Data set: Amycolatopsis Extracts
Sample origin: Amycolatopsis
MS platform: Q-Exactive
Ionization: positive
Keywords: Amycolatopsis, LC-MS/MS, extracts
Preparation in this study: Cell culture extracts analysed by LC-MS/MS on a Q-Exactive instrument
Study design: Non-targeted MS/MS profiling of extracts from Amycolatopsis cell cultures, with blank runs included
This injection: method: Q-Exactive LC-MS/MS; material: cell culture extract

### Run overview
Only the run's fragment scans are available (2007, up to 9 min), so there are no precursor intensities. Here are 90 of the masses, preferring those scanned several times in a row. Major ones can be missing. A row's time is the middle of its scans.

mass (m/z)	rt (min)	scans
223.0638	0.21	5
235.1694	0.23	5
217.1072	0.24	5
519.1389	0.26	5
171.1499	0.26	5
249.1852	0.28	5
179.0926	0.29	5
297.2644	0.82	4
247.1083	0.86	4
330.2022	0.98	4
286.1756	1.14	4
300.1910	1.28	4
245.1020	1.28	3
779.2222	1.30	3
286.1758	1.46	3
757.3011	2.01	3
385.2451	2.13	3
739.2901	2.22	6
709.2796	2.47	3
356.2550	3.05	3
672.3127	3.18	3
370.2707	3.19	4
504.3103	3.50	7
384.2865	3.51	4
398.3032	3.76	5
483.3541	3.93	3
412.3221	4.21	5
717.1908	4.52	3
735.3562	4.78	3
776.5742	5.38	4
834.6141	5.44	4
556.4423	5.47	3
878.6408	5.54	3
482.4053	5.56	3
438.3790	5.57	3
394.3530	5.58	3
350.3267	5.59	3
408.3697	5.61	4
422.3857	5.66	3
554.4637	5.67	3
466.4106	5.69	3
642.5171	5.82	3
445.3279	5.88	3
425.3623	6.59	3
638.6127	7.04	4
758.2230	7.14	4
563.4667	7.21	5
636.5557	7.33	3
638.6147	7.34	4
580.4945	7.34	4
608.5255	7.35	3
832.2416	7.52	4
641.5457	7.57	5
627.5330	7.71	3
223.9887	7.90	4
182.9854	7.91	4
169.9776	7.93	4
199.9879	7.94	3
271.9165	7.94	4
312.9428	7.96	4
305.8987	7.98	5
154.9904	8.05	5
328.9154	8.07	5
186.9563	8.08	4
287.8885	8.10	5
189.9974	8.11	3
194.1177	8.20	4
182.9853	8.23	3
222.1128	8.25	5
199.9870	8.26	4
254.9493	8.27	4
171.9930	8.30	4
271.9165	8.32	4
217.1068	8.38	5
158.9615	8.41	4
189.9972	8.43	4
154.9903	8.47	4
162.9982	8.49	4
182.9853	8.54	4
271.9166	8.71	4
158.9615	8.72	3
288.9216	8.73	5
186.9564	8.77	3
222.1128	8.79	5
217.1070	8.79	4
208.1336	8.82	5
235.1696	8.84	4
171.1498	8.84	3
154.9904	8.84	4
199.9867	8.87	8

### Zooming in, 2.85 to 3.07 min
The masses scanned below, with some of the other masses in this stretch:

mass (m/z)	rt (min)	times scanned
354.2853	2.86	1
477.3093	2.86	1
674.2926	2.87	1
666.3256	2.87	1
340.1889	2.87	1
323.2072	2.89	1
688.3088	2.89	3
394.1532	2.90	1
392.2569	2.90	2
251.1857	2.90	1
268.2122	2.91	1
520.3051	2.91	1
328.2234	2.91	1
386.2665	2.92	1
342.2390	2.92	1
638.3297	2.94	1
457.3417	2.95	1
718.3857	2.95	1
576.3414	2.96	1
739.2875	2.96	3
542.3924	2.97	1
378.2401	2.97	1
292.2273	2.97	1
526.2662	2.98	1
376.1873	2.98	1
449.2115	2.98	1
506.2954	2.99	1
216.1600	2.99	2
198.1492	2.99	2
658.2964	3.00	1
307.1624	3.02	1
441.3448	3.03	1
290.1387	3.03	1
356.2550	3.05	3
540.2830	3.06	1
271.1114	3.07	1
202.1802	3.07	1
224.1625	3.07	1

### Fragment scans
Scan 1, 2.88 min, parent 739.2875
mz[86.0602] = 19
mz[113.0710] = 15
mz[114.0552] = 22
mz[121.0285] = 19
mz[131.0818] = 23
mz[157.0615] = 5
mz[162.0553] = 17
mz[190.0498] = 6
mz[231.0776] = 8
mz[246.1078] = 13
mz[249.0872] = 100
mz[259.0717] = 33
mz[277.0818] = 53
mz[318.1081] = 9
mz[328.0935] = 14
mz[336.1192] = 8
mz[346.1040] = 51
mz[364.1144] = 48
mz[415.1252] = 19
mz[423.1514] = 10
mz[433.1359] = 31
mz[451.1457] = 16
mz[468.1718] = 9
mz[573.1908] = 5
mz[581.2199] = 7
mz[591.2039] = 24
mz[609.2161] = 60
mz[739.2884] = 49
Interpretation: Tentatively Amychelin, O=CN(O)CCCC(NC(=O)C(CO)NC(=O)C(CO)NC(=O)C(CO)NC(=O)C1COC(c2ccccc2O)=N1)C(=O)NC1CCCN(O)C1=O or a related isomer (C30H42N8O14, [M+H]+). Confidence 0.52. Class: Carboxylic acids and derivatives.
Annotated peaks:
- 739.2884 = C30H43N8O14+ (precursor)
- 318.1081 = C15H16N3O5+
- 277.0818 = C13H13N2O5+
- 246.1078 = C9H16N3O5+
- 231.0776 = C12H11N2O3+
- 190.0498 = C10H8NO3+
- 162.0553 = C9H8NO2+
- 157.0615 = C6H9N2O3+
- 131.0818 = C5H11N2O2+
- 121.0285 = C7H5O2+
- 114.0552 = C5H8NO2+
- 113.0710 = C5H9N2O+
- 86.0602 = C4H8NO+
Candidates for C30H42N8O14 [M+H]+, with the chance of each:
- Amychelin, O=CN(O)CCCC(NC(=O)C(CO)NC(=O)C(CO)NC(=O)C(CO)NC(=O)C1COC(c2ccccc2O)=N1)C(=O)NC1CCCN(O)C1=O, p=0.42
- not listed, p=0.58

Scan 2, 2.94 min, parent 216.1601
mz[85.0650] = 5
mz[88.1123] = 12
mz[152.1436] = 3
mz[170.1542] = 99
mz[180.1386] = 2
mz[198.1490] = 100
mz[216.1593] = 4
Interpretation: C11H22NO3+; most likely C11H21NO3 as [M+H]+. No structure assigned. Confidence 1.00.
Annotated peaks:
- 216.1593 = C11H22NO3+ (precursor)
- 198.1490 = C11H20NO2+ (loss of H2O)
- 170.1542 = C10H20NO+ (loss of CH2O2)
- 88.1123 = C5H14N+
- 85.0650 = C5H9O+
Candidates for C11H21NO3 [M+H]+, with the chance of each:
- 6-oxo-6-(pentylamino)hexanoic acid, CCCCCNC(=O)CCCCC(=O)O, p=0.39
- 6-(3-methylbutylamino)-6-oxohexanoic acid, CC(C)CCNC(=O)CCCCC(=O)O, p=0.19
- 6-(2-methylbutylamino)-6-oxohexanoic acid, CCC(C)CNC(=O)CCCCC(=O)O, p=0.09
- not listed, p=0.33

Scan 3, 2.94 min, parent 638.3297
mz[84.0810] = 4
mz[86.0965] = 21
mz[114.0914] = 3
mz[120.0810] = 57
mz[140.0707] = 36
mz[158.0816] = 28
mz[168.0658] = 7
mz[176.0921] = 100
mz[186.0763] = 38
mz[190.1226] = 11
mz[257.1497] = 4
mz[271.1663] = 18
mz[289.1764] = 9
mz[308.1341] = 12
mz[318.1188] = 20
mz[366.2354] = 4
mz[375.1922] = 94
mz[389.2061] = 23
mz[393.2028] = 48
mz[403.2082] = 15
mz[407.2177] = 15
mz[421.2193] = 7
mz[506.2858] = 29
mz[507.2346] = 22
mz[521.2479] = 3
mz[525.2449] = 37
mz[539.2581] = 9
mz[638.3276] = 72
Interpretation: Precursor loses C5H8O4 to 506.2858. Low-mass fragments fit 158.0816 C7H12NO3+, 120.0810 C8H10N+, 86.0965 C5H12N+. Often a marker: 120.0810 (phenylalanine immonium), 86.0965 (leucine or isoleucine immonium); isomers are possible. Tentative formulas, best first: C29H53NO12P+, score 0.32.

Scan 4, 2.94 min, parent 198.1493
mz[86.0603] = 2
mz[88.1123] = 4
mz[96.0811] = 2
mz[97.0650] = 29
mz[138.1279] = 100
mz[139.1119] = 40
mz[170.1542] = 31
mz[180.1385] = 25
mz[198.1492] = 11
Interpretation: Composition C11H20NO2+; not identified further. Confidence 0.99.
Annotated peaks:
- 198.1492 = C11H20NO2+ (precursor)
- 180.1385 = C11H18NO+ (loss of H2O)
- 170.1542 = C10H20NO+ (loss of CO)
- 139.1119 = C9H15O+ (loss of C2H5NO)
- 138.1279 = C9H16N+ (loss of C2H4O2)
- 97.0650 = C6H9O+

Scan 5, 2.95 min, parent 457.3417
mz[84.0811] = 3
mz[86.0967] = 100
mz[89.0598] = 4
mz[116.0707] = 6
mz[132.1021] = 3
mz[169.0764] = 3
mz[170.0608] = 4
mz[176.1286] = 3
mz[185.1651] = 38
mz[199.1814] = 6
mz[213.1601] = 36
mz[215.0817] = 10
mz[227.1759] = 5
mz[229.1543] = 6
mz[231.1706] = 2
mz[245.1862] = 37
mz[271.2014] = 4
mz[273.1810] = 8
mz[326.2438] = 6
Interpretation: C23H45N4O5+; most likely C23H44N4O5 as [M+H]+. No structure assigned. Confidence 0.96.
Annotated peaks:
- 326.2438 = C17H32N3O3+
- 273.1810 = C13H25N2O4+
- 271.2014 = C14H27N2O3+
- 245.1862 = C12H25N2O3+
- 229.1543 = C11H21N2O3+
- 227.1759 = C12H23N2O2+
- 215.0817 = C12H11N2O2+
- 213.1601 = C11H21N2O2+
- 199.1814 = C11H23N2O+
- 185.1651 = C10H21N2O+
- 170.0608 = C11H8NO+
- 116.0707 = C5H10NO2+
- 86.0967 = C5H12N+

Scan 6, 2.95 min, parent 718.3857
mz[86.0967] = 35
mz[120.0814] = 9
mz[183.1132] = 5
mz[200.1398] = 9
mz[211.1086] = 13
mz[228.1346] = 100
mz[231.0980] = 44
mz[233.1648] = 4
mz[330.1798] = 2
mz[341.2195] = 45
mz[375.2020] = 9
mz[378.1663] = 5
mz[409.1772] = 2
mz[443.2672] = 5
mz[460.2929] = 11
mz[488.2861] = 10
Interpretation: Low-mass fragments fit 120.0814 C8H10N+, 86.0967 C5H12N+. Often a marker: 86.0967 (leucine or isoleucine immonium); isomers are possible.

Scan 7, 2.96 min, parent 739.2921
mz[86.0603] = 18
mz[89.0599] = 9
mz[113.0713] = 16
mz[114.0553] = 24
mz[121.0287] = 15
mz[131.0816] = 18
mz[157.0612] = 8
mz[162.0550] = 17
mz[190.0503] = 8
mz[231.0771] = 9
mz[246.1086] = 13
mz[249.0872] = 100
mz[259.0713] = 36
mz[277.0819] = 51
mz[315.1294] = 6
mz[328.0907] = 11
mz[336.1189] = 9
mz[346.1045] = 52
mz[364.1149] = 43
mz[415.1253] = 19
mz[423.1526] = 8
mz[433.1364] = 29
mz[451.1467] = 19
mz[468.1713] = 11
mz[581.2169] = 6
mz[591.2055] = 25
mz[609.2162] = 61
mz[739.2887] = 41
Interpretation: Tentatively Amychelin, O=CN(O)CCCC(NC(=O)C(CO)NC(=O)C(CO)NC(=O)C(CO)NC(=O)C1COC(c2ccccc2O)=N1)C(=O)NC1CCCN(O)C1=O or a related isomer (C30H42N8O14, [M+H]+). Confidence 0.52. Class: Carboxylic acids and derivatives.
Annotated peaks:
- 739.2887 = C30H43N8O14+ (precursor)
- 581.2169 = C19H33N8O13+
- 259.0713 = C13H11N2O4+
- 231.0771 = C12H11N2O3+
- 190.0503 = C10H8NO3+
- 162.0550 = C9H8NO2+
- 157.0612 = C6H9N2O3+
- 131.0816 = C5H11N2O2+
- 121.0287 = C7H5O2+
- 114.0553 = C5H8NO2+
- 113.0713 = C5H9N2O+
- 89.0599 = C4H9O2+
- 86.0603 = C4H8NO+
Candidates for C30H42N8O14 [M+H]+, with the chance of each:
- Amychelin, O=CN(O)CCCC(NC(=O)C(CO)NC(=O)C(CO)NC(=O)C(CO)NC(=O)C1COC(c2ccccc2O)=N1)C(=O)NC1CCCN(O)C1=O, p=0.42
- not listed, p=0.58

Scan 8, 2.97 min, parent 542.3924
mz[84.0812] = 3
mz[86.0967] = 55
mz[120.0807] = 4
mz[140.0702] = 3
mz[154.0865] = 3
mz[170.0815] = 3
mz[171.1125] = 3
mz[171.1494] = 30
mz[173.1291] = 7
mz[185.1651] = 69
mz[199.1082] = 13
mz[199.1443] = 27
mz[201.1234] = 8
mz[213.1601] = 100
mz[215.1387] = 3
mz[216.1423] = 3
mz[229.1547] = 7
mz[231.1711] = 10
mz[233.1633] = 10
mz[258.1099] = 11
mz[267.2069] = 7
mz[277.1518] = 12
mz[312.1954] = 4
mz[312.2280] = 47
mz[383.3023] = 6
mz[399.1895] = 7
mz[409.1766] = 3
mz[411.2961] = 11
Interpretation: C27H52N5O6+; most likely C27H51N5O6 as [M+H]+. No structure assigned. Confidence 0.94.
Annotated peaks:
- 411.2961 = C21H39N4O4+
- 383.3023 = C20H39N4O3+
- 312.2280 = C16H30N3O3+
- 277.1518 = C10H21N4O5+
- 267.2069 = C15H27N2O2+
- 231.1711 = C11H23N2O3+
- 229.1547 = C11H21N2O3+
- 213.1601 = C11H21N2O2+
- 201.1234 = C9H17N2O3+
- 199.1443 = C10H19N2O2+
- 199.1082 = C9H15N2O3+
- 185.1651 = C10H21N2O+
- 173.1291 = C8H17N2O2+
- 171.1494 = C9H19N2O+
- 86.0967 = C5H12N+

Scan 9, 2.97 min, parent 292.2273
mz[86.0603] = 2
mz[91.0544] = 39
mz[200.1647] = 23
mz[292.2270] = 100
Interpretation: C18H30NO2+; most likely C18H29NO2 as [M+H]+. No structure assigned. Confidence 0.92.
Annotated peaks:
- 292.2270 = C18H30NO2+ (precursor)
- 200.1647 = C11H22NO2+ (loss of C7H8)
- 91.0544 = C7H7+
- 86.0603 = C4H8NO+

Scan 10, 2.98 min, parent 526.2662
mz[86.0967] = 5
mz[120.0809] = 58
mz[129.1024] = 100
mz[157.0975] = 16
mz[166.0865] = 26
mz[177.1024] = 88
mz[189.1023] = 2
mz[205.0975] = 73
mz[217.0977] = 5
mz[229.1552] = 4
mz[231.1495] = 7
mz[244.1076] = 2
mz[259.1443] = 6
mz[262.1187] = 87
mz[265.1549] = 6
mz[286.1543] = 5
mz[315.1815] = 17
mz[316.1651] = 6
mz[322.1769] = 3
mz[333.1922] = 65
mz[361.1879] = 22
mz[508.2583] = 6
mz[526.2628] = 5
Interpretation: C27H36N5O6+; most likely C27H35N5O6 as [M+H]+. No structure assigned. Confidence 1.00.
Annotated peaks:
- 526.2628 = C27H36N5O6+ (precursor)
- 508.2583 = C27H34N5O5+ (loss of H2O)
- 361.1879 = C18H25N4O4+
- 333.1922 = C17H25N4O3+
- 316.1651 = C17H22N3O3+
- 286.1543 = C16H20N3O2+
- 265.1549 = C14H21N2O3+
- 262.1187 = C13H16N3O3+
- 259.1443 = C15H19N2O2+
- 231.1495 = C14H19N2O+
- 217.0977 = C12H13N2O2+
- 205.0975 = C11H13N2O2+
- 177.1024 = C10H13N2O+
- 166.0865 = C9H12NO2+
- 157.0975 = C7H13N2O2+
- 129.1024 = C6H13N2O+
- 120.0809 = C8H10N+
- 86.0967 = C5H12N+
Candidates for C27H35N5O6 [M+H]+, with the chance of each:
- CC(C)C(NC(=O)CNC(=O)C(Cc1ccccc1)NC(=O)CN)C(=O)NC(Cc1ccccc1)C(=O)O (in silico), p=0.18
- not listed, p=0.82

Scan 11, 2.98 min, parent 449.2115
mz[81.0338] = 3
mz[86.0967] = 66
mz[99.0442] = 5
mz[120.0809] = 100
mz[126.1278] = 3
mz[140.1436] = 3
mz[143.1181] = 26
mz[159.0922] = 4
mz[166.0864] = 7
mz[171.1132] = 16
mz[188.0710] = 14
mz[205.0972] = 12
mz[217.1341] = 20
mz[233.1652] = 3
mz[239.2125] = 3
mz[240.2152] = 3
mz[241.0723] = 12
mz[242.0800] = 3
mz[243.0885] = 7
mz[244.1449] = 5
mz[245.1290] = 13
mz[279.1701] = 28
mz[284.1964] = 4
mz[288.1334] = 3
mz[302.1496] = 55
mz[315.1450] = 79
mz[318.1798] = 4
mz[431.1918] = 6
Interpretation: Low-mass fragments fit 120.0809 C8H10N+, 86.0967 C5H12N+. Often a marker: 120.0809 (phenylalanine immonium), 86.0967 (leucine or isoleucine immonium); isomers are possible.

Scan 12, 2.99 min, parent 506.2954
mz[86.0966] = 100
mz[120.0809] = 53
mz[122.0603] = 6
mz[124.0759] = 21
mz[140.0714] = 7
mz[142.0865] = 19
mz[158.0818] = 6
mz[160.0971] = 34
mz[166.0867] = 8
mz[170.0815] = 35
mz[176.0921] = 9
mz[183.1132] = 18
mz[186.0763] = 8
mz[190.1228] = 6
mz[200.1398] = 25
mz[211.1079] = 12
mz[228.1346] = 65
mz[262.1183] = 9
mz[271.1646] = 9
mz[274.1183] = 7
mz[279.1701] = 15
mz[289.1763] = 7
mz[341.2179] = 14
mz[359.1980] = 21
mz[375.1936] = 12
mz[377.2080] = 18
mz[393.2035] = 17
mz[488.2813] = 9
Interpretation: Low-mass fragments fit 158.0818 C7H12NO3+, 140.0714 C7H10NO2+, 120.0809 C8H10N+, 86.0966 C5H12N+. Often a marker: 120.0809 (phenylalanine immonium), 86.0966 (leucine or isoleucine immonium); isomers are possible.

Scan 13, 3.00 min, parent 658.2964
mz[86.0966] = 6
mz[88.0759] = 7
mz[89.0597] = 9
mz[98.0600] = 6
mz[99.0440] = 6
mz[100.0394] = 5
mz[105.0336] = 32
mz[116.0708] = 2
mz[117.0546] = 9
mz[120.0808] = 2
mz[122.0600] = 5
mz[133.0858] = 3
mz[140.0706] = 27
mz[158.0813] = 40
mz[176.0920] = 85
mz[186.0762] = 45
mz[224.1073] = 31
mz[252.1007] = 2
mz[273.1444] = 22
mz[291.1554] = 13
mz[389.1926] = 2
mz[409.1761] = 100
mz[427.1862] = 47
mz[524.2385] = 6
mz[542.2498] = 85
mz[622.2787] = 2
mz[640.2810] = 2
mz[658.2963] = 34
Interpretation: Low-mass fragments fit 117.0546 C5H9O3+, 89.0597 C4H9O2+, 88.0759 C4H10NO+, 86.0966 C5H12N+.

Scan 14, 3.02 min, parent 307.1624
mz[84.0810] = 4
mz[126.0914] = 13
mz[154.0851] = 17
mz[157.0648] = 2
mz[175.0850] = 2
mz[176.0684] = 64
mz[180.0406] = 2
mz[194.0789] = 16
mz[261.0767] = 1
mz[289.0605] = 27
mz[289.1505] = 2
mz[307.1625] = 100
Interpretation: Best ion formula, uncertain: C14H24N2NaO4+. Confidence 0.51.
Annotated peaks:
- 307.1625 = C14H24N2NaO4+ (precursor)
- 194.0789 = C8H13NNaO3+
- 176.0684 = C8H11NNaO2+
- 126.0914 = C7H12NO+
- 84.0810 = C5H10N+

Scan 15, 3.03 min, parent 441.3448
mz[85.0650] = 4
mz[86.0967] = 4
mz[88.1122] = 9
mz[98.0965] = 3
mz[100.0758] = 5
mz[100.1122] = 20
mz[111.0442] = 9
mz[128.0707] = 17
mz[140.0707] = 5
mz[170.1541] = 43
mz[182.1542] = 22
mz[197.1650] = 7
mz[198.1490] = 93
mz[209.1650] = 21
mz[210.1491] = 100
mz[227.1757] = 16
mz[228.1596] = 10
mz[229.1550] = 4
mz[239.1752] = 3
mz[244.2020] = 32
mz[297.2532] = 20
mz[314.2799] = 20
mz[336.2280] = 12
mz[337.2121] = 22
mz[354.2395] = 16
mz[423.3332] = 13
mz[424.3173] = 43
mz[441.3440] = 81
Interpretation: C23H45N4O4+; most likely C23H44N4O4 as [M+H]+. No structure assigned. Confidence 0.98.
Annotated peaks:
- 441.3440 = C23H45N4O4+ (precursor)
- 424.3173 = C23H42N3O4+ (loss of NH3)
- 423.3332 = C23H43N4O3+ (loss of H2O)
- 354.2395 = C18H32N3O4+ (loss of C5H13N)
- 336.2280 = C20H32O4+•
- 314.2799 = C17H36N3O2+
- 297.2532 = C17H33N2O2+
- 244.2020 = C12H26N3O2+
- 228.1596 = C12H22NO3+
- 227.1757 = C12H23N2O2+
- 210.1491 = C12H20NO2+
- 209.1650 = C12H21N2O+
- 198.1490 = C11H20NO2+
- 197.1650 = C11H21N2O+
- 182.1542 = C11H20NO+
- 170.1541 = C10H20NO+
- 140.0707 = C7H10NO2+
- 128.0707 = C6H10NO2+
- 111.0442 = C6H7O2+
- 100.1122 = C6H14N+
- 100.0758 = C5H10NO+
- 88.1122 = C5H14N+

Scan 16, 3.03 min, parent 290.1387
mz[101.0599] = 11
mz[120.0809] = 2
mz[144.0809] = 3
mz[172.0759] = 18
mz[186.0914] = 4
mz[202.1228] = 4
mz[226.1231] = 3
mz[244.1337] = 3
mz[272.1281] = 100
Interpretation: C16H20NO4+; most likely C16H19NO4 as [M+H]+. No structure assigned. Confidence 0.93.
Annotated peaks:
- 272.1281 = C16H18NO3+ (loss of H2O)
- 202.1228 = C13H16NO+ (loss of C3H4O3)
- 172.0759 = C11H10NO+
- 101.0599 = C5H9O2+

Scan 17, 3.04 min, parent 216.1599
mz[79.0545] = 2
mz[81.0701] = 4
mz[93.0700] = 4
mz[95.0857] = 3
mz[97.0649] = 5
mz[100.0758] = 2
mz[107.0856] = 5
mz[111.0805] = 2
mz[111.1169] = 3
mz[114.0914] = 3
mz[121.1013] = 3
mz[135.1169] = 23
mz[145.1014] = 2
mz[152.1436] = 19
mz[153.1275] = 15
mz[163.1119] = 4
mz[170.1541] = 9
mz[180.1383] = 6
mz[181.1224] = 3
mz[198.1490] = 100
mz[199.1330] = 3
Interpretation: C11H22NO3+; most likely C11H21NO3 as [M+H]+. No structure assigned. Confidence 1.00.
Annotated peaks:
- 198.1490 = C11H20NO2+ (loss of H2O)
- 180.1383 = C11H18NO+ (loss of 2 H2O)
- 170.1541 = C10H20NO+ (loss of CH2O2)
- 163.1119 = C11H15O+ (loss of 2 H2O + NH3)
- 153.1275 = C10H17O+ (loss of CH5NO2)
- 152.1436 = C10H18N+ (loss of CH2O2 + H2O)
- 135.1169 = C10H15+
- 107.0856 = C8H11+
- 97.0649 = C6H9O+
- 93.0700 = C7H9+
Candidates for C11H21NO3 [M+H]+, with the chance of each:
- 11-amino-11-oxoundecanoic acid, NC(=O)CCCCCCCCCC(=O)O (in silico), p=0.19
- 11-amino-2-oxoundecanoic acid, NCCCCCCCCCC(=O)C(=O)O, p=0.03
- not listed, p=0.78

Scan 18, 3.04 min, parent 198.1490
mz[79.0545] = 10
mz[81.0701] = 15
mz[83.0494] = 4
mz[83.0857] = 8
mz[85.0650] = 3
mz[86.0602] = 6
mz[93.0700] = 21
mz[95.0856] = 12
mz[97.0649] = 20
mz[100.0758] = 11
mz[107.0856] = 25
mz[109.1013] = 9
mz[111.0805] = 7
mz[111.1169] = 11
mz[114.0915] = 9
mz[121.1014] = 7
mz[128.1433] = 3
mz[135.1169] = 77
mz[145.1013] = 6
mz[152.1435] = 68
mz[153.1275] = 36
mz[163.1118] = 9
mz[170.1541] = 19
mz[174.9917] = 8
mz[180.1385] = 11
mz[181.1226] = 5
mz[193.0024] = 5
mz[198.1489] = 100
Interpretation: Composition C11H20NO2+; not identified further. Confidence 1.00.
Annotated peaks:
- 198.1489 = C11H20NO2+ (precursor)
- 181.1226 = C11H17O2+ (loss of NH3)
- 180.1385 = C11H18NO+ (loss of H2O)
- 170.1541 = C10H20NO+ (loss of CO)
- 163.1118 = C11H15O+ (loss of H2O + NH3)
- 153.1275 = C10H17O+ (loss of CH3NO)
- 152.1435 = C10H18N+ (loss of CH2O2)
- 145.1013 = C11H13+ (loss of 2 H2O + NH3)
- 135.1169 = C10H15+ (loss of CH5NO2)
- 128.1433 = C8H18N+ (loss of C3H2O2)
- 121.1014 = C9H13+ (loss of C2H7NO2)
- 114.0915 = C6H12NO+ (loss of C5H8O)
- 111.1169 = C8H15+ (loss of C3H5NO2)
- 111.0805 = C7H11O+ (loss of C4H9NO)
- 109.1013 = C8H13+ (loss of C3H7NO2)
- 107.0856 = C8H11+ (loss of C3H9NO2)
- 100.0758 = C5H10NO+ (loss of C6H10O)
- 97.0649 = C6H9O+
- 95.0856 = C7H11+
- 93.0700 = C7H9+
- 86.0602 = C4H8NO+
- 83.0857 = C6H11+
- 83.0494 = C5H7O+
- 81.0701 = C6H9+
- 79.0545 = C6H7+

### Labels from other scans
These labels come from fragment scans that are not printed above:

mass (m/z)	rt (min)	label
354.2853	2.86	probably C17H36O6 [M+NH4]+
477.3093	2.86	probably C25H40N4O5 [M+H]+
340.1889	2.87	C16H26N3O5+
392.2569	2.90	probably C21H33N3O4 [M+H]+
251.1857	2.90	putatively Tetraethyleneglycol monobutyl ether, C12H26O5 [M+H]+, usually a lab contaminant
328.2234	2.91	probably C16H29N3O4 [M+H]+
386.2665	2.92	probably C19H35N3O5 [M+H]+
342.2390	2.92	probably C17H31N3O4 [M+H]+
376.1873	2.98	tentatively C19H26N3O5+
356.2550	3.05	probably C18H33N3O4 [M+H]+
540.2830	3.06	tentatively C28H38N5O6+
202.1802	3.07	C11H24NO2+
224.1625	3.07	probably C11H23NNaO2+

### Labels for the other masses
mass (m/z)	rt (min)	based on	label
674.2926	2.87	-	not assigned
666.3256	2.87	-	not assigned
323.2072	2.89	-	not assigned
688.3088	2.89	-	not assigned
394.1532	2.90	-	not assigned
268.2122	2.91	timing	probably [M+NH4]+ of the molecule that gives 251.1857 (putatively Tetraethyleneglycol monobutyl ether), usually a lab contaminant
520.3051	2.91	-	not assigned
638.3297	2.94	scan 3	not assigned
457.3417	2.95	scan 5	probably C23H44N4O5 [M+H]+
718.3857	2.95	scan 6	not assigned
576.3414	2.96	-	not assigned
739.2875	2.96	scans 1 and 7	tentatively Amychelin or an isomer, C30H42N8O14 [M+H]+
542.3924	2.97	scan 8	probably C27H51N5O6 [M+H]+
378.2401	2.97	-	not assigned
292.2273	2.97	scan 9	probably C18H29NO2 [M+H]+
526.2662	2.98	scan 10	probably C27H35N5O6 [M+H]+
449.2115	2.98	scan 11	not assigned
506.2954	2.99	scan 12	not assigned
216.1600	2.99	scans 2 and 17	probably C11H21NO3 [M+H]+
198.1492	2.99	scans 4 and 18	C11H20NO2+
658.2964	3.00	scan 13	not assigned
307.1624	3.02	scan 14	tentatively C14H24N2NaO4+
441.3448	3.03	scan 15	probably C23H44N4O4 [M+H]+
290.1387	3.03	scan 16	probably C16H19NO4 [M+H]+
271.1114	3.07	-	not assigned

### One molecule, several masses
- At 2.90 min, 2 masses probably come from one molecule, putatively Tetraethyleneglycol monobutyl ether (C12H26O5), usually a lab contaminant: 251.1857 [M+H]+ and 268.2122 [M+NH4]+.